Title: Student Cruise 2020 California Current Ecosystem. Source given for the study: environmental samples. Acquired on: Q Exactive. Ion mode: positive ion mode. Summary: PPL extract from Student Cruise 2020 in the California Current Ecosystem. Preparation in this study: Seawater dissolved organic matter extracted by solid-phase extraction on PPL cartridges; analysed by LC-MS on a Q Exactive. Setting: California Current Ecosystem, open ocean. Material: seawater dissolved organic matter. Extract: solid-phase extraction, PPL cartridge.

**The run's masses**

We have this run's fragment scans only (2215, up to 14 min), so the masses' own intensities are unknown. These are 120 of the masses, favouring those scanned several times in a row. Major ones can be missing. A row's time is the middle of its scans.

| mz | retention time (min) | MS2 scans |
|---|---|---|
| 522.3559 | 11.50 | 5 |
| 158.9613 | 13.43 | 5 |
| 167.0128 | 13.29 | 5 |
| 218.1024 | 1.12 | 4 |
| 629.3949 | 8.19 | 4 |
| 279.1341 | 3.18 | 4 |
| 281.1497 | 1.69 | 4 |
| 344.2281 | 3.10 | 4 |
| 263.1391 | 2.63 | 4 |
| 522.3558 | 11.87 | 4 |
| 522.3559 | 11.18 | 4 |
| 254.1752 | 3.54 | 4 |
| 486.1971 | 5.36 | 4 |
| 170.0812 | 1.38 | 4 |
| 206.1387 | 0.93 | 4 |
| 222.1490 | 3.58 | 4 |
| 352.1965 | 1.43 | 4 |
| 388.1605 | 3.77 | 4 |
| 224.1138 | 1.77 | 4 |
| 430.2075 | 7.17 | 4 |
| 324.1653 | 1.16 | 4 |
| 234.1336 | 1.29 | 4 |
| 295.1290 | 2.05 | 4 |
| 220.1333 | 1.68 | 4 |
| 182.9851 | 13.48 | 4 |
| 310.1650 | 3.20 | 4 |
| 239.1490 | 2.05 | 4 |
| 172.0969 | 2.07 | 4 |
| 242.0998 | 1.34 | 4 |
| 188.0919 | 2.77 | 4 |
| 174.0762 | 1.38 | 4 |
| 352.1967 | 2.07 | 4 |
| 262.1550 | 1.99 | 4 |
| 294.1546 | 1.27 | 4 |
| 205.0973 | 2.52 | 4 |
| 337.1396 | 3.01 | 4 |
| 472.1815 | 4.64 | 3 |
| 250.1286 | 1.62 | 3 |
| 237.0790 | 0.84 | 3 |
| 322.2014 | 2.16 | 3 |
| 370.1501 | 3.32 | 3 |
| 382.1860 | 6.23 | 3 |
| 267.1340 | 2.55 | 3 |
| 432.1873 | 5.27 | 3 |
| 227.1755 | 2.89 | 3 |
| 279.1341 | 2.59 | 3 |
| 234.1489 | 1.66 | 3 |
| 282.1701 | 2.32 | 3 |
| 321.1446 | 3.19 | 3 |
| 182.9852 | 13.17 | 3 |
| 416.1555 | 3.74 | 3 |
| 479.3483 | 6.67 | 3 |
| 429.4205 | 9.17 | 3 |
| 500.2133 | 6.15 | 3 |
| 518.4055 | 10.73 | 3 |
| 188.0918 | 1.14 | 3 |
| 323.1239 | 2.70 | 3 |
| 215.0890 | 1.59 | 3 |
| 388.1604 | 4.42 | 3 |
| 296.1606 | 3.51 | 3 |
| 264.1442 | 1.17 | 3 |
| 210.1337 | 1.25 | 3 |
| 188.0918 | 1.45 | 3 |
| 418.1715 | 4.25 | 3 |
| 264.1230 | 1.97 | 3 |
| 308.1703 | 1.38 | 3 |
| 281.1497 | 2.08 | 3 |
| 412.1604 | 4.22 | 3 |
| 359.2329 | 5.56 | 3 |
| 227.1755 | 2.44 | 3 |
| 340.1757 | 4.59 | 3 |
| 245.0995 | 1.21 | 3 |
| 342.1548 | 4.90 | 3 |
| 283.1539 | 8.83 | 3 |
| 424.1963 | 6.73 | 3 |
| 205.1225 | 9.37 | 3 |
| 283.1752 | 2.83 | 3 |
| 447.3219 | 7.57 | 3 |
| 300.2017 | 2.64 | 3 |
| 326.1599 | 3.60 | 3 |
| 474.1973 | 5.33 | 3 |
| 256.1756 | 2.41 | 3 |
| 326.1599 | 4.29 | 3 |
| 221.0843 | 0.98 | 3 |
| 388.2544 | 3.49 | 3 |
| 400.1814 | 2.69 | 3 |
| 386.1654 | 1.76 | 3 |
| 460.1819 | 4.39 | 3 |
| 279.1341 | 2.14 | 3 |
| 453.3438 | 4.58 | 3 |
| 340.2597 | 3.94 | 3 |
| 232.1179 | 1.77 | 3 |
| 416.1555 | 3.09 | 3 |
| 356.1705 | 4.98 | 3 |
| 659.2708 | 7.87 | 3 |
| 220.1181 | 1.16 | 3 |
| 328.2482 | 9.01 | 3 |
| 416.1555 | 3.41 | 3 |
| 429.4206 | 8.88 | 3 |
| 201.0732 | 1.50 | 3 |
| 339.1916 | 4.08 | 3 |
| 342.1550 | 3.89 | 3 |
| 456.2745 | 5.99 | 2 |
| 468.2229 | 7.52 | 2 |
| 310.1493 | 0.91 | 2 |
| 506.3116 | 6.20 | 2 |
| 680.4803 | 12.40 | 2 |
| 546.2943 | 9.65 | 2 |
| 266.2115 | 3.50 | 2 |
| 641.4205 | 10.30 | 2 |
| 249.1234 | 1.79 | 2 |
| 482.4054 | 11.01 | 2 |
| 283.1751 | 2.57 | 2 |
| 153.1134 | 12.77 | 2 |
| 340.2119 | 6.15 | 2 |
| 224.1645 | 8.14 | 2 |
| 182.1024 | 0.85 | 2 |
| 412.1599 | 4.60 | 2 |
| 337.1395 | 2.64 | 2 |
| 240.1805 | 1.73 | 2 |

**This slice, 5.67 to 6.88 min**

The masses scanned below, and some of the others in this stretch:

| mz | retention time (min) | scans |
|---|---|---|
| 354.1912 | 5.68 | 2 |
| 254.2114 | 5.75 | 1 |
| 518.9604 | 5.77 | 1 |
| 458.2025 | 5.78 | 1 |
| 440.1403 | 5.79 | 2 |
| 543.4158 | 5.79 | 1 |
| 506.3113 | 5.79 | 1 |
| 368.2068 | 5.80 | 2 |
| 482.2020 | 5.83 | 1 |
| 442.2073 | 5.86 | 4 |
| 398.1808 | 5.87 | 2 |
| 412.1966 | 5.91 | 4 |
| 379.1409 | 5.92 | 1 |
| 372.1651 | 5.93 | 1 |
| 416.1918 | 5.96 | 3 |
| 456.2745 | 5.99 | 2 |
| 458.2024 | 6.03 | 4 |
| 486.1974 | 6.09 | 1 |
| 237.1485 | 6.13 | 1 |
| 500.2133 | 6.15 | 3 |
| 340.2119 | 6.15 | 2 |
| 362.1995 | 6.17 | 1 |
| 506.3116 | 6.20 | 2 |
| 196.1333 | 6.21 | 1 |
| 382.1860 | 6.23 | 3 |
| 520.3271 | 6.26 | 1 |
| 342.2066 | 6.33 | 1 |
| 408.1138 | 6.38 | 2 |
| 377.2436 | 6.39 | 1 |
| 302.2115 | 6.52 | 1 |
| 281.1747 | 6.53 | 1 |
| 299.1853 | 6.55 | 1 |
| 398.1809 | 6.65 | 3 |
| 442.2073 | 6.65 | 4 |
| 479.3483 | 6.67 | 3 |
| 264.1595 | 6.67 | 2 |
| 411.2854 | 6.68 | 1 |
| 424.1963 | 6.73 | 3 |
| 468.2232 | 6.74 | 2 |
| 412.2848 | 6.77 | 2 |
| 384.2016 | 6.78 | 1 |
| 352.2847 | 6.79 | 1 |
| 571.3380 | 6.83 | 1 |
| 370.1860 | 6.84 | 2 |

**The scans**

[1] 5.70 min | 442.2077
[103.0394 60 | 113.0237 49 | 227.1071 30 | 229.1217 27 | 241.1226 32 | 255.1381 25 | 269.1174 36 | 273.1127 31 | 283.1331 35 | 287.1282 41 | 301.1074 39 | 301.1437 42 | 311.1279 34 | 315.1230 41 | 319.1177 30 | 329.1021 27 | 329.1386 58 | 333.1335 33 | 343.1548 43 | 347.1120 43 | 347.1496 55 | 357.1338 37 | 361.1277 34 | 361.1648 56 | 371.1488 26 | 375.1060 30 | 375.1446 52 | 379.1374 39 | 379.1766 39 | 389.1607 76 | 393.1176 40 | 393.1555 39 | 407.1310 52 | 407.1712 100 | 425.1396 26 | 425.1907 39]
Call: Ion C21H32NO9+, likely [M+NH4]+ of C21H28O9; structure open.
Annotated peaks:
103.0394: C4H7O3+
113.0237: C5H5O3+
227.1071: C15H15O2+
241.1226: C16H17O2+
283.1331: C18H19O3+
301.1437: C18H21O4+
311.1279: C19H19O4+
315.1230: C18H19O5+
329.1021: C18H17O6+
329.1386: C19H21O5+
333.1335: C18H21O6+
343.1548: C20H23O5+
347.1496: C19H23O6+
357.1338: C20H21O6+
361.1648: C20H25O6+
375.1446: C20H23O7+
379.1766: C20H27O7+ (loss of CH5NO2)
389.1607: C21H25O7+ (loss of 2 H2O + NH3)
393.1555: C20H25O8+
407.1712: C21H27O8+ (loss of H2O + NH3)

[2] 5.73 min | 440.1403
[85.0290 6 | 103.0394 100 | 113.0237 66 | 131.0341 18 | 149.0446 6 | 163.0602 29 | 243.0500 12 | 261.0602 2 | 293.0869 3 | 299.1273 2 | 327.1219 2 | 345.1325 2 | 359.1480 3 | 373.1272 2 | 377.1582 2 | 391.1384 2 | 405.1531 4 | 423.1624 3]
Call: Ion C16H26NO13+, likely [M+NH4]+ of C16H22O13; structure open.
Annotated peaks:
85.0290: C4H5O2+
103.0394: C4H7O3+
113.0237: C5H5O3+
131.0341: C5H7O4+
149.0446: C5H9O5+
163.0602: C6H11O5+
243.0500: C10H11O7+

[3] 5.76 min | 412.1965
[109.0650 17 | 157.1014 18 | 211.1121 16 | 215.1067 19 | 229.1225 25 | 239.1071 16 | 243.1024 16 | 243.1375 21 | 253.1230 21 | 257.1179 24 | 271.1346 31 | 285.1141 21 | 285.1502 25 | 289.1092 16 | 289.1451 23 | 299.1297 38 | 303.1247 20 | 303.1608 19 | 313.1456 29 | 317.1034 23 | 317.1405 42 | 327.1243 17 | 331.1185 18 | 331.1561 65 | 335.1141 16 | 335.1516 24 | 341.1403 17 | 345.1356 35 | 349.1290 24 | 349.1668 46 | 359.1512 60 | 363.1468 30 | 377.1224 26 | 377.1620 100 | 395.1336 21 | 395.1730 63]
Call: Ion C20H30NO8+, likely [M+NH4]+ of C20H26O8; structure open.
Annotated peaks:
109.0650: C7H9O+
157.1014: C12H13+
211.1121: C15H15O+
215.1067: C14H15O2+
229.1225: C15H17O2+
253.1230: C17H17O2+
271.1346: C17H19O3+
285.1141: C17H17O4+
285.1502: C18H21O3+
289.1451: C17H21O4+
299.1297: C18H19O4+
303.1247: C17H19O5+
303.1608: C18H23O4+
313.1456: C19H21O4+
317.1034: C17H17O6+
317.1405: C18H21O5+
327.1243: C19H19O5+
331.1185: C18H19O6+
331.1561: C19H23O5+
335.1141: C17H19O7+
341.1403: C20H21O5+
345.1356: C19H21O6+
349.1290: C18H21O7+
349.1668: C19H25O6+ (loss of CH5NO2)
359.1512: C20H23O6+ (loss of 2 H2O + NH3)
377.1620: C20H25O7+ (loss of H2O + NH3)

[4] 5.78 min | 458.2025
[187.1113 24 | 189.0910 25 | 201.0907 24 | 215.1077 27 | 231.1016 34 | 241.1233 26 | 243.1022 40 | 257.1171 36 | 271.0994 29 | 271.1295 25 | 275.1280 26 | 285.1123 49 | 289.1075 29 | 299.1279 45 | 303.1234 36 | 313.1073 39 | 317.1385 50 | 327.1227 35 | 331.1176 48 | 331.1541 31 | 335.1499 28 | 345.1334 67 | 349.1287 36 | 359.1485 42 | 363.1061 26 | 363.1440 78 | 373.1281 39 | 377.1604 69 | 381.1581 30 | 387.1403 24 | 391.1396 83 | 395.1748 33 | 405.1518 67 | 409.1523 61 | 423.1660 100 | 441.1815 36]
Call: Ion C21H32NO10+, likely [M+NH4]+ of C21H28O10; structure open.
Annotated peaks:
189.0910: C12H13O2+
215.1077: C14H15O2+
231.1016: C14H15O3+
241.1233: C16H17O2+
243.1022: C15H15O3+
275.1280: C16H19O4+
299.1279: C18H19O4+
313.1073: C18H17O5+
317.1385: C18H21O5+
331.1541: C19H23O5+
335.1499: C18H23O6+
345.1334: C19H21O6+
349.1287: C18H21O7+
363.1440: C19H23O7+
377.1604: C20H25O7+
391.1396: C20H23O8+
423.1660: C21H27O9+ (loss of H2O + NH3)

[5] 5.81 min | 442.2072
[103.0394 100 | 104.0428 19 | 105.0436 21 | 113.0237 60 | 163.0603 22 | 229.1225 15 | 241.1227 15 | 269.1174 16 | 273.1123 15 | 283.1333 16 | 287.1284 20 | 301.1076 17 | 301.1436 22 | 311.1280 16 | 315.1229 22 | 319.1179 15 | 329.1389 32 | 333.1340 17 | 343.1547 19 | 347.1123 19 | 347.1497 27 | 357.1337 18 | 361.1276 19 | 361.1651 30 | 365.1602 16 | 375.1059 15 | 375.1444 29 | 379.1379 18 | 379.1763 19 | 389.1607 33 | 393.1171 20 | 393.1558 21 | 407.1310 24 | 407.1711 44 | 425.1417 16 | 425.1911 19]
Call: Ion C21H32NO9+, likely [M+NH4]+ of C21H28O9; structure open.
Annotated peaks:
103.0394: C4H7O3+
113.0237: C5H5O3+
163.0603: C6H11O5+
229.1225: C15H17O2+
241.1227: C16H17O2+
283.1333: C18H19O3+
301.1436: C18H21O4+
311.1280: C19H19O4+
315.1229: C18H19O5+
329.1389: C19H21O5+
333.1340: C18H21O6+
343.1547: C20H23O5+
347.1497: C19H23O6+
357.1337: C20H21O6+
361.1651: C20H25O6+
365.1602: C19H25O7+ (loss of C2H7NO2)
375.1444: C20H23O7+
379.1763: C20H27O7+ (loss of CH5NO2)
389.1607: C21H25O7+ (loss of 2 H2O + NH3)
393.1558: C20H25O8+
407.1711: C21H27O8+ (loss of H2O + NH3)

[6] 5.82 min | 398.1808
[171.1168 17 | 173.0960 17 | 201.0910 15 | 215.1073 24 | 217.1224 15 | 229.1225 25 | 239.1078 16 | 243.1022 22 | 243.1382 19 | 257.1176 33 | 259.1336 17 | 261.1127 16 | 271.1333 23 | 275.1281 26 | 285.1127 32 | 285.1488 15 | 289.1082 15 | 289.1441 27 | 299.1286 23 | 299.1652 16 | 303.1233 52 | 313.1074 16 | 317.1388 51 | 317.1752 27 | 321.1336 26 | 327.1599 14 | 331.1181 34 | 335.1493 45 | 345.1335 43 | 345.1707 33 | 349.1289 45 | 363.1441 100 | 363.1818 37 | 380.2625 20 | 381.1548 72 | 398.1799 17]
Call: Ion C19H28NO8+, likely [M+NH4]+ of C19H24O8; structure open.
Annotated peaks:
171.1168: C13H15+
173.0960: C12H13O+
201.0910: C13H13O2+
215.1073: C14H15O2+
217.1224: C14H17O2+
229.1225: C15H17O2+
239.1078: C16H15O2+
243.1382: C16H19O2+
257.1176: C16H17O3+
259.1336: C16H19O3+
261.1127: C15H17O4+
271.1333: C17H19O3+
275.1281: C16H19O4+
285.1127: C17H17O4+
285.1488: C18H21O3+
289.1082: C16H17O5+
289.1441: C17H21O4+
299.1286: C18H19O4+
303.1233: C17H19O5+
313.1074: C18H17O5+
317.1388: C18H21O5+
321.1336: C17H21O6+ (loss of C2H7NO2)
331.1181: C18H19O6+
335.1493: C18H23O6+ (loss of CH5NO2)
345.1335: C19H21O6+ (loss of 2 H2O + NH3)
349.1289: C18H21O7+
363.1441: C19H23O7+ (loss of H2O + NH3)
381.1548: C19H25O8+ (loss of NH3)
398.1799: C19H28NO8+ precursor

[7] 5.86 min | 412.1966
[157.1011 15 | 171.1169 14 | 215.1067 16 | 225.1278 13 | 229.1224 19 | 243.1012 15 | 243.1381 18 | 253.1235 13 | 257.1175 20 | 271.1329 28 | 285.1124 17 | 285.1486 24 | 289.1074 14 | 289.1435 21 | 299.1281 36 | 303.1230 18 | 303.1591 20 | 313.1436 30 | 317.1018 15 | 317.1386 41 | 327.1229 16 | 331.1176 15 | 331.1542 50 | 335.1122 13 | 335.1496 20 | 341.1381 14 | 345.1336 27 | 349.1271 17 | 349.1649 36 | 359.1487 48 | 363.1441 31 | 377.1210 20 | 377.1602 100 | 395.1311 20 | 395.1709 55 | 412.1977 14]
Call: Ion C20H30NO8+, likely [M+NH4]+ of C20H26O8; structure open.
Annotated peaks:
157.1011: C12H13+
171.1169: C13H15+
215.1067: C14H15O2+
225.1278: C16H17O+
229.1224: C15H17O2+
243.1381: C16H19O2+
253.1235: C17H17O2+
271.1329: C17H19O3+
285.1124: C17H17O4+
285.1486: C18H21O3+
289.1435: C17H21O4+
299.1281: C18H19O4+
303.1230: C17H19O5+
313.1436: C19H21O4+
317.1386: C18H21O5+
327.1229: C19H19O5+
331.1542: C19H23O5+
335.1496: C18H23O6+ (loss of C2H7NO2)
345.1336: C19H21O6+
349.1649: C19H25O6+ (loss of CH5NO2)
363.1441: C19H23O7+
377.1602: C20H25O7+ (loss of H2O + NH3)
395.1709: C20H27O8+ (loss of NH3)
412.1977: C20H30NO8+ precursor

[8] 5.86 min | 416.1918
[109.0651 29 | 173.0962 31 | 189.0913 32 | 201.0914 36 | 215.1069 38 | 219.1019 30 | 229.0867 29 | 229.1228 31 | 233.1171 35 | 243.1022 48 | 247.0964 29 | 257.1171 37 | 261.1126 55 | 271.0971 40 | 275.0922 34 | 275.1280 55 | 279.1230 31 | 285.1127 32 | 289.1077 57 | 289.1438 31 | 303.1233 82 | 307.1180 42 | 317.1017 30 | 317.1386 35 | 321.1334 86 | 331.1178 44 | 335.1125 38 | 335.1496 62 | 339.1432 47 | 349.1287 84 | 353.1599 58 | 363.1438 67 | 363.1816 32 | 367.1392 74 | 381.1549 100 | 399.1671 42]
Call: Ion C19H30NO9+, likely [M+NH4]+ of C19H26O9; structure open.
Annotated peaks:
109.0651: C7H9O+
173.0962: C12H13O+
189.0913: C12H13O2+
201.0914: C13H13O2+
215.1069: C14H15O2+
219.1019: C13H15O3+
233.1171: C14H17O3+
271.0971: C16H15O4+
275.1280: C16H19O4+
279.1230: C15H19O5+
285.1127: C17H17O4+
289.1077: C16H17O5+
289.1438: C17H21O4+
303.1233: C17H19O5+
307.1180: C16H19O6+
317.1386: C18H21O5+
321.1334: C17H21O6+
331.1178: C18H19O6+
335.1496: C18H23O6+
349.1287: C18H21O7+
353.1599: C18H25O7+ (loss of CH5NO2)
367.1392: C18H23O8+
381.1549: C19H25O8+ (loss of H2O + NH3)
399.1671: C19H27O9+ (loss of NH3)

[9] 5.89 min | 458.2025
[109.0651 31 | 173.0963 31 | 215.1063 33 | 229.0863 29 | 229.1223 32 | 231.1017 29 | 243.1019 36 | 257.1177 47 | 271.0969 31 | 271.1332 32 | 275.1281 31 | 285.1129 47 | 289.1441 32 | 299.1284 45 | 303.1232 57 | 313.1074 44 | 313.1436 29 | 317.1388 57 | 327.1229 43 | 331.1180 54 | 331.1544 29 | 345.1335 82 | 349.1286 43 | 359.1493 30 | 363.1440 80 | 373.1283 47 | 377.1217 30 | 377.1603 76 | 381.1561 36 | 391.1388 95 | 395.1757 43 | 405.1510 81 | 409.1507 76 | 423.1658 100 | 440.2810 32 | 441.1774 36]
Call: Ion C21H32NO10+, likely [M+NH4]+ of C21H28O10; structure open.
Annotated peaks:
109.0651: C7H9O+
173.0963: C12H13O+
229.0863: C14H13O3+
229.1223: C15H17O2+
231.1017: C14H15O3+
243.1019: C15H15O3+
275.1281: C16H19O4+
289.1441: C17H21O4+
299.1284: C18H19O4+
313.1074: C18H17O5+
313.1436: C19H21O4+
317.1388: C18H21O5+
327.1229: C19H19O5+
331.1180: C18H19O6+
331.1544: C19H23O5+
345.1335: C19H21O6+
349.1286: C18H21O7+
359.1493: C20H23O6+
363.1440: C19H23O7+
377.1603: C20H25O7+
381.1561: C19H25O8+ (loss of C2H7NO2)
409.1507: C20H25O9+
423.1658: C21H27O9+ (loss of H2O + NH3)
441.1774: C21H29O10+ (loss of NH3)

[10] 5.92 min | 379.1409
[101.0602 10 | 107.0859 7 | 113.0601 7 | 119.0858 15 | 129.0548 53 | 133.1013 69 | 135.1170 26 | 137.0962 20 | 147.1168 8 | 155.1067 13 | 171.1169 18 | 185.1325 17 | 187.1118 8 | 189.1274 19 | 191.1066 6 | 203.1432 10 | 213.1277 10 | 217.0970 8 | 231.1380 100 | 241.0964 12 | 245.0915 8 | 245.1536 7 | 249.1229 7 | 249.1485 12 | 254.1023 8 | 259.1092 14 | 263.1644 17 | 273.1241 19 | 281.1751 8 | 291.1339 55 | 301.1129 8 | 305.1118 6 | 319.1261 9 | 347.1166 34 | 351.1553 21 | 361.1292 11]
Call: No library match. No formula scored well. Mass differences fit CH4O to 347.1166. Low-mass fragments fit 171.1169 C13H15+, 155.1067 C9H15O2+, 147.1168 C11H15+, 137.0962 C9H13O+, 135.1170 C10H15+, 133.1013 C10H13+, 129.0548 C6H9O3+, 119.0858 C9H11+, 113.0601 C6H9O2+, 107.0859 C8H11+, 101.0602 C5H9O2+.

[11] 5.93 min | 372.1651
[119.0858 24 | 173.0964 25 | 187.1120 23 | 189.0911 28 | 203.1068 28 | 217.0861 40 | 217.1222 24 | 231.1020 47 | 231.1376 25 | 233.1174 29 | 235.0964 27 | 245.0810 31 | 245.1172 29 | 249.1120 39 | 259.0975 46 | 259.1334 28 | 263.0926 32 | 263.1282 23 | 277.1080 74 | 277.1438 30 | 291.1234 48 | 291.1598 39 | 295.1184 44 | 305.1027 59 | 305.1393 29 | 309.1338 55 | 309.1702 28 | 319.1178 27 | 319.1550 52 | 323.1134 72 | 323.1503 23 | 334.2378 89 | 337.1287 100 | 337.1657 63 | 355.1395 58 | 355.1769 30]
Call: Composition C17H26NO8+; not identified further.
Annotated peaks:
119.0858: C9H11+
173.0964: C12H13O+
187.1120: C13H15O+
189.0911: C12H13O2+
203.1068: C13H15O2+
217.1222: C14H17O2+
231.1020: C14H15O3+
233.1174: C14H17O3+
235.0964: C13H15O4+
245.0810: C14H13O4+
245.1172: C15H17O3+
259.0975: C15H15O4+
259.1334: C16H19O3+
263.0926: C14H15O5+
263.1282: C15H19O4+
277.1080: C15H17O5+
277.1438: C16H21O4+ (loss of CH5NO4)
291.1234: C16H19O5+
295.1184: C15H19O6+ (loss of C2H7NO2)
305.1027: C16H17O6+
309.1338: C16H21O6+ (loss of CH5NO2)
319.1178: C17H19O6+ (loss of 2 H2O + NH3)
323.1134: C16H19O7+
337.1287: C17H21O7+ (loss of H2O + NH3)
355.1395: C17H23O8+ (loss of NH3)

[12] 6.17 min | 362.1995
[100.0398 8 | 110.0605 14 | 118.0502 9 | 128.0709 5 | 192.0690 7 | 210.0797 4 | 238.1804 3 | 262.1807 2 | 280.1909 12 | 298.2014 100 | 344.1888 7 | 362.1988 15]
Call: Formula only (level 4): C17H31NO5S, [M+H]+.
Annotated peaks:
100.0398: C4H6NO2+
110.0605: C6H8NO+
118.0502: C4H8NO3+
128.0709: C6H10NO2+
192.0690: C7H14NO3S+
210.0797: C7H16NO4S+
280.1909: C16H26NO3+
298.2014: C16H28NO4+ (loss of CH4OS)
362.1988: C17H32NO5S+ precursor

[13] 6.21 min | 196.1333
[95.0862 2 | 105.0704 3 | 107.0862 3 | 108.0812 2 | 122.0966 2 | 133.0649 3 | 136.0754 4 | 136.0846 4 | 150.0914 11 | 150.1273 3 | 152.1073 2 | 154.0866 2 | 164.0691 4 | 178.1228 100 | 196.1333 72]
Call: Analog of Dimetofrine (CNCC(O)c1cc(OC)c(O)c(OC)c1); mass difference -31.9898, -O2. (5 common, 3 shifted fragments) So [M+H]+ of C11H17NO2. Treat the relationship as a lead only.
Annotated peaks:
105.0704: C8H9+ (loss of C3H9NO2)
136.0754: C8H10NO+ (loss of C3H8O)
150.0914: C9H12NO+ (loss of C2H6O)
178.1228: C11H16NO+ (loss of H2O)
196.1333: C11H18NO2+ precursor

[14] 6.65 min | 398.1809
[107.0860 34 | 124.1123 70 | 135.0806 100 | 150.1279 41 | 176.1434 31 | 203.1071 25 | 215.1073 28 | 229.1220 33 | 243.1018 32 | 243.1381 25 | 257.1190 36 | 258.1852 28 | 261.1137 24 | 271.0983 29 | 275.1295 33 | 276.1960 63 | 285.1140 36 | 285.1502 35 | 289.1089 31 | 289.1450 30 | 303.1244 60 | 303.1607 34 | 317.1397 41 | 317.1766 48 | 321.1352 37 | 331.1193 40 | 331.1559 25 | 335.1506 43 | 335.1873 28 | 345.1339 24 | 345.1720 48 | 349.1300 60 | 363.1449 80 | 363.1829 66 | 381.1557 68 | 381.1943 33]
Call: Composition C19H28NO8+; not identified further.
Annotated peaks:
107.0860: C8H11+
135.0806: C9H11O+
150.1279: C10H16N+
176.1434: C12H18N+
203.1071: C13H15O2+
215.1073: C14H15O2+
243.1381: C16H19O2+
257.1190: C16H17O3+
261.1137: C15H17O4+
271.0983: C16H15O4+
275.1295: C16H19O4+
276.1960: C17H26NO2+
285.1140: C17H17O4+
285.1502: C18H21O3+
289.1089: C16H17O5+
289.1450: C17H21O4+
303.1244: C17H19O5+
303.1607: C18H23O4+ (loss of CH5NO4)
317.1397: C18H21O5+
321.1352: C17H21O6+ (loss of C2H7NO2)
331.1193: C18H19O6+
335.1506: C18H23O6+ (loss of CH5NO2)
345.1339: C19H21O6+ (loss of 2 H2O + NH3)
349.1300: C18H21O7+
363.1449: C19H23O7+ (loss of H2O + NH3)
381.1557: C19H25O8+ (loss of NH3)

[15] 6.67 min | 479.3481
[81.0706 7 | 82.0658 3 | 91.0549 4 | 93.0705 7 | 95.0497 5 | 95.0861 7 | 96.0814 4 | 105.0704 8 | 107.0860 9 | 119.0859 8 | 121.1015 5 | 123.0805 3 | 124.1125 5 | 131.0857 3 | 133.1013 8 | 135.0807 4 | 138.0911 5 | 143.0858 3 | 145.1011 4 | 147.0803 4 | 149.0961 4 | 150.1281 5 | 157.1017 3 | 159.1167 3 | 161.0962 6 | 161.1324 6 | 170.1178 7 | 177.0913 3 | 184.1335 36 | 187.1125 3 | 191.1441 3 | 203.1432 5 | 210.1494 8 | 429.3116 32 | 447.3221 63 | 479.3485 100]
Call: Ion C27H47N2O5+, likely [M+H]+ of C27H46N2O5; structure open.
Annotated peaks:
81.0706: C6H9+
82.0658: C5H8N+
91.0549: C7H7+
93.0705: C7H9+
95.0497: C6H7O+
95.0861: C7H11+
96.0814: C6H10N+
105.0704: C8H9+
107.0860: C8H11+
119.0859: C9H11+
121.1015: C9H13+
123.0805: C8H11O+
124.1125: C8H14N+
131.0857: C10H11+
133.1013: C10H13+
135.0807: C9H11O+
138.0911: C8H12NO+
143.0858: C11H11+
145.1011: C11H13+
147.0803: C10H11O+
149.0961: C10H13O+
150.1281: C10H16N+
157.1017: C12H13+
159.1167: C12H15+
161.0962: C11H13O+
161.1324: C12H17+
170.1178: C9H16NO2+
177.0913: C11H13O2+
184.1335: C10H18NO2+
187.1125: C13H15O+
191.1441: C13H19O+
203.1432: C14H19O+
210.1494: C12H20NO2+
429.3116: C26H41N2O3+
447.3221: C26H43N2O4+ (loss of CH4O)
479.3485: C27H47N2O5+ precursor

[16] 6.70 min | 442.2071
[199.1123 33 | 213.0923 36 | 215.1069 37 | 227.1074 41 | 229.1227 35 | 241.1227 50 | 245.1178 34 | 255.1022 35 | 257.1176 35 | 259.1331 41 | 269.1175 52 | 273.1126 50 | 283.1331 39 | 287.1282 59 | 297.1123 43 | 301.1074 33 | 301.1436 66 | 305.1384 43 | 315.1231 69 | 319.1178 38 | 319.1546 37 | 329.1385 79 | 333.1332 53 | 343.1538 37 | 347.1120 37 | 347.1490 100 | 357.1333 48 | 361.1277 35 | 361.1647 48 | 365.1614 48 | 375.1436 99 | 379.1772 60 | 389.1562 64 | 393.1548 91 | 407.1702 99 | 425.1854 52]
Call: Ion C21H32NO9+, likely [M+NH4]+ of C21H28O9; structure open.
Annotated peaks:
199.1123: C14H15O+
213.0923: C14H13O2+
215.1069: C14H15O2+
227.1074: C15H15O2+
229.1227: C15H17O2+
241.1227: C16H17O2+
245.1178: C15H17O3+
259.1331: C16H19O3+
283.1331: C18H19O3+
297.1123: C18H17O4+
301.1436: C18H21O4+
315.1231: C18H19O5+
319.1546: C18H23O5+
329.1385: C19H21O5+
347.1490: C19H23O6+
361.1647: C20H25O6+
365.1614: C19H25O7+ (loss of C2H7NO2)
379.1772: C20H27O7+ (loss of CH5NO2)
393.1548: C20H25O8+
407.1702: C21H27O8+ (loss of H2O + NH3)

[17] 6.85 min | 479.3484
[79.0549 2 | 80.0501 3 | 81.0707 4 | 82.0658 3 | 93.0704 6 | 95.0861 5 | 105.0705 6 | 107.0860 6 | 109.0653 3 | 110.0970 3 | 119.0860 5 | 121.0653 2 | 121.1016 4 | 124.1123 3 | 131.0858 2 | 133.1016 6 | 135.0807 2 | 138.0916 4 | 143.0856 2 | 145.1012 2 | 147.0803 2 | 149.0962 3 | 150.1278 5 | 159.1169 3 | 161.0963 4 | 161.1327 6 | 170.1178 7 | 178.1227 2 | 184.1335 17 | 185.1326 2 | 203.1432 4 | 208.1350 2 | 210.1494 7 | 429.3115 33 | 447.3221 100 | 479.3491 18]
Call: Ion C27H47N2O5+, likely [M+H]+ of C27H46N2O5; structure open.
Annotated peaks:
93.0704: C7H9+
95.0861: C7H11+
105.0705: C8H9+
107.0860: C8H11+
119.0860: C9H11+
133.1016: C10H13+
138.0916: C8H12NO+
150.1278: C10H16N+
161.1327: C12H17+
170.1178: C9H16NO2+
184.1335: C10H18NO2+
210.1494: C12H20NO2+
429.3115: C26H41N2O3+
447.3221: C26H43N2O4+ (loss of CH4O)
479.3491: C27H47N2O5+ precursor

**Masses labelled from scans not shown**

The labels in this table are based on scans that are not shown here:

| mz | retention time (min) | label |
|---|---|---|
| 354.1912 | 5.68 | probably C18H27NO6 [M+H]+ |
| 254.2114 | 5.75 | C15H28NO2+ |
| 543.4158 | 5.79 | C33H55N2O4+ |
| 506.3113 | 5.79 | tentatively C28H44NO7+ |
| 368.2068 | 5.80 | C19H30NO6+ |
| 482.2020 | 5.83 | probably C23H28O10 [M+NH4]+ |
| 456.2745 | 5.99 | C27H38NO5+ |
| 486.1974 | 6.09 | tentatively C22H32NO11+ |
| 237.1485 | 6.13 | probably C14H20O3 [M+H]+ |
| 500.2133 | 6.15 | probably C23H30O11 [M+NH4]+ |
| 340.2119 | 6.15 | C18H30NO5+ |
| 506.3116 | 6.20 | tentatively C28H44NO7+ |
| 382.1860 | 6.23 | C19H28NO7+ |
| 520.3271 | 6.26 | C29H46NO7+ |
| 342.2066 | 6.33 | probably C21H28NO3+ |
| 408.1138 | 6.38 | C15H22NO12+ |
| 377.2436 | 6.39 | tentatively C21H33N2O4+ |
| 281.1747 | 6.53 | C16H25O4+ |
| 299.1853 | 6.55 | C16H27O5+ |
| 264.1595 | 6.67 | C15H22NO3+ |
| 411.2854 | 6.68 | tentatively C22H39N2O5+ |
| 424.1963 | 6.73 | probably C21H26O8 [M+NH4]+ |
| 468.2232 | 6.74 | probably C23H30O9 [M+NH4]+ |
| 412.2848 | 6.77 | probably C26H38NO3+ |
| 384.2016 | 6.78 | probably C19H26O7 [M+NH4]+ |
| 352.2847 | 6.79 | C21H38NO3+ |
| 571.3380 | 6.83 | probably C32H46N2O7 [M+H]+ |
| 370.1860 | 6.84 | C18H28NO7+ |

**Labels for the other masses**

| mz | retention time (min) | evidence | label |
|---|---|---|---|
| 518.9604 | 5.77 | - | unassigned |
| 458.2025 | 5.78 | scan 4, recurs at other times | probably C21H28O10 [M+NH4]+ (perhaps background, or a peak's tail) |
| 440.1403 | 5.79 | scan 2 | probably C16H22O13 [M+NH4]+ |
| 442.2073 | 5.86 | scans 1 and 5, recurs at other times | probably C21H28O9 [M+NH4]+ (perhaps background, or a peak's tail) |
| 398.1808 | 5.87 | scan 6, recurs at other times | probably C19H24O8 [M+NH4]+ (perhaps background, or a peak's tail) |
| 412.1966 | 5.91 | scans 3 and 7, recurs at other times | probably C20H26O8 [M+NH4]+ (perhaps background, or a peak's tail) |
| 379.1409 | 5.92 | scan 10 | unassigned |
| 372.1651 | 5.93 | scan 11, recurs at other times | C17H26NO8+ (perhaps background, or a peak's tail) |
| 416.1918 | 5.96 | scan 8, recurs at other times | probably C19H26O9 [M+NH4]+ (perhaps background, or a peak's tail) |
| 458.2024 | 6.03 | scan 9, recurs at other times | probably C21H28O10 [M+NH4]+ (perhaps background, or a peak's tail) |
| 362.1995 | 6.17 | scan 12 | probably C17H31NO5S [M+H]+ |
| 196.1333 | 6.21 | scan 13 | probably C11H17NO2 [M+H]+ |
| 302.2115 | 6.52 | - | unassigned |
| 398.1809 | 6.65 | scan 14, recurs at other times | C19H28NO8+ (perhaps background, or a peak's tail) |
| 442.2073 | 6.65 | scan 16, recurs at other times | probably C21H28O9 [M+NH4]+ (perhaps background, or a peak's tail) |
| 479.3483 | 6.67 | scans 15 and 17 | probably C27H46N2O5 [M+H]+ |